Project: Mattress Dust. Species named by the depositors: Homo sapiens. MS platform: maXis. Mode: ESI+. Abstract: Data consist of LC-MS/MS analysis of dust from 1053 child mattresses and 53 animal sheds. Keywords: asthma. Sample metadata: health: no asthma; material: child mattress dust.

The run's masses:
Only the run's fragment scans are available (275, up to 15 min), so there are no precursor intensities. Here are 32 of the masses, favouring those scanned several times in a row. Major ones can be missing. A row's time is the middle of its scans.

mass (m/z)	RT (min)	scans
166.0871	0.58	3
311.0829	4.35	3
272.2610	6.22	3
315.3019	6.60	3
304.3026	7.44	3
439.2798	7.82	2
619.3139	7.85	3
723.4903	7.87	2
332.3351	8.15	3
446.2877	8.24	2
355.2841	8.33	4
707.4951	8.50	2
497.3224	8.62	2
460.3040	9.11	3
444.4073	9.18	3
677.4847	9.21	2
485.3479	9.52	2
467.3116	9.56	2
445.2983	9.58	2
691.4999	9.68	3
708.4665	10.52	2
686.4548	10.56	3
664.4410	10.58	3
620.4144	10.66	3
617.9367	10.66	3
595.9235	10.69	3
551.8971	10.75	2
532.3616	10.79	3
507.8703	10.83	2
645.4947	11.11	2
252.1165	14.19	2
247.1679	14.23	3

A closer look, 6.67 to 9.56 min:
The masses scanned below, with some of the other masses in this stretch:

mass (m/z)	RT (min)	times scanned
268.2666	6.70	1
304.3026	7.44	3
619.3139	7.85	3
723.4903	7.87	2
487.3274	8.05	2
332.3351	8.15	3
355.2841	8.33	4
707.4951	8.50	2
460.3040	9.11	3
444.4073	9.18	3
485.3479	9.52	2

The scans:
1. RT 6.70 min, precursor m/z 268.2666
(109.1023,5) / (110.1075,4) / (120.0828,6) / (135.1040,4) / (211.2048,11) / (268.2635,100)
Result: Best ion formula, uncertain: C17H34NO+. This scan alone may not settle the call.

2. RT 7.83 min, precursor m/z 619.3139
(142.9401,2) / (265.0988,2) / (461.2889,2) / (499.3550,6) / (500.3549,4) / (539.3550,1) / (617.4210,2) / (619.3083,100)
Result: Ranked ion formulas (unconfirmed): C27H53N2NaO8PS+, score 0.18.

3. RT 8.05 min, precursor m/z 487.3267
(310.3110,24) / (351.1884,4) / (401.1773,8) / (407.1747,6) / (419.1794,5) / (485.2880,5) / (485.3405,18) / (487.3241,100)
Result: Best ion formula, uncertain: C24H48NaO8+. This ion alone may not settle the call.

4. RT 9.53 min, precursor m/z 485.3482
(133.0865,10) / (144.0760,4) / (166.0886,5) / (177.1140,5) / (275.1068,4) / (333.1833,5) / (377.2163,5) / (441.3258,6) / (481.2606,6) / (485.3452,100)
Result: Tentatively CCCCCCCCCc1ccc(OCCOCCOCCOCCOCCOCCO)cc1 (C27H48O7, [M+H]+).

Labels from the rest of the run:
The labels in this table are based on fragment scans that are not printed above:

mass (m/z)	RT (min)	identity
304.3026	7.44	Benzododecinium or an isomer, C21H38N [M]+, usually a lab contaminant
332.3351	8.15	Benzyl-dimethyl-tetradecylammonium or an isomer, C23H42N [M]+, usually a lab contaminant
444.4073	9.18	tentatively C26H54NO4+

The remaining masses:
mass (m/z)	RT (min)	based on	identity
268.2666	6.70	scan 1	tentatively C17H34NO+
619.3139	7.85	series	probably an ethoxylated polymer, in a series with steps of C2H4O
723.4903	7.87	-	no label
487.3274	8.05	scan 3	tentatively C24H48NaO8+
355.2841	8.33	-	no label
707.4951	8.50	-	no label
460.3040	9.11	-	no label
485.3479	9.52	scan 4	tentatively CCCCCCCCCc1ccc(OCCOCCOCCOCCOCCOCCO)cc1, C27H48O7 [M+H]+, usually a lab contaminant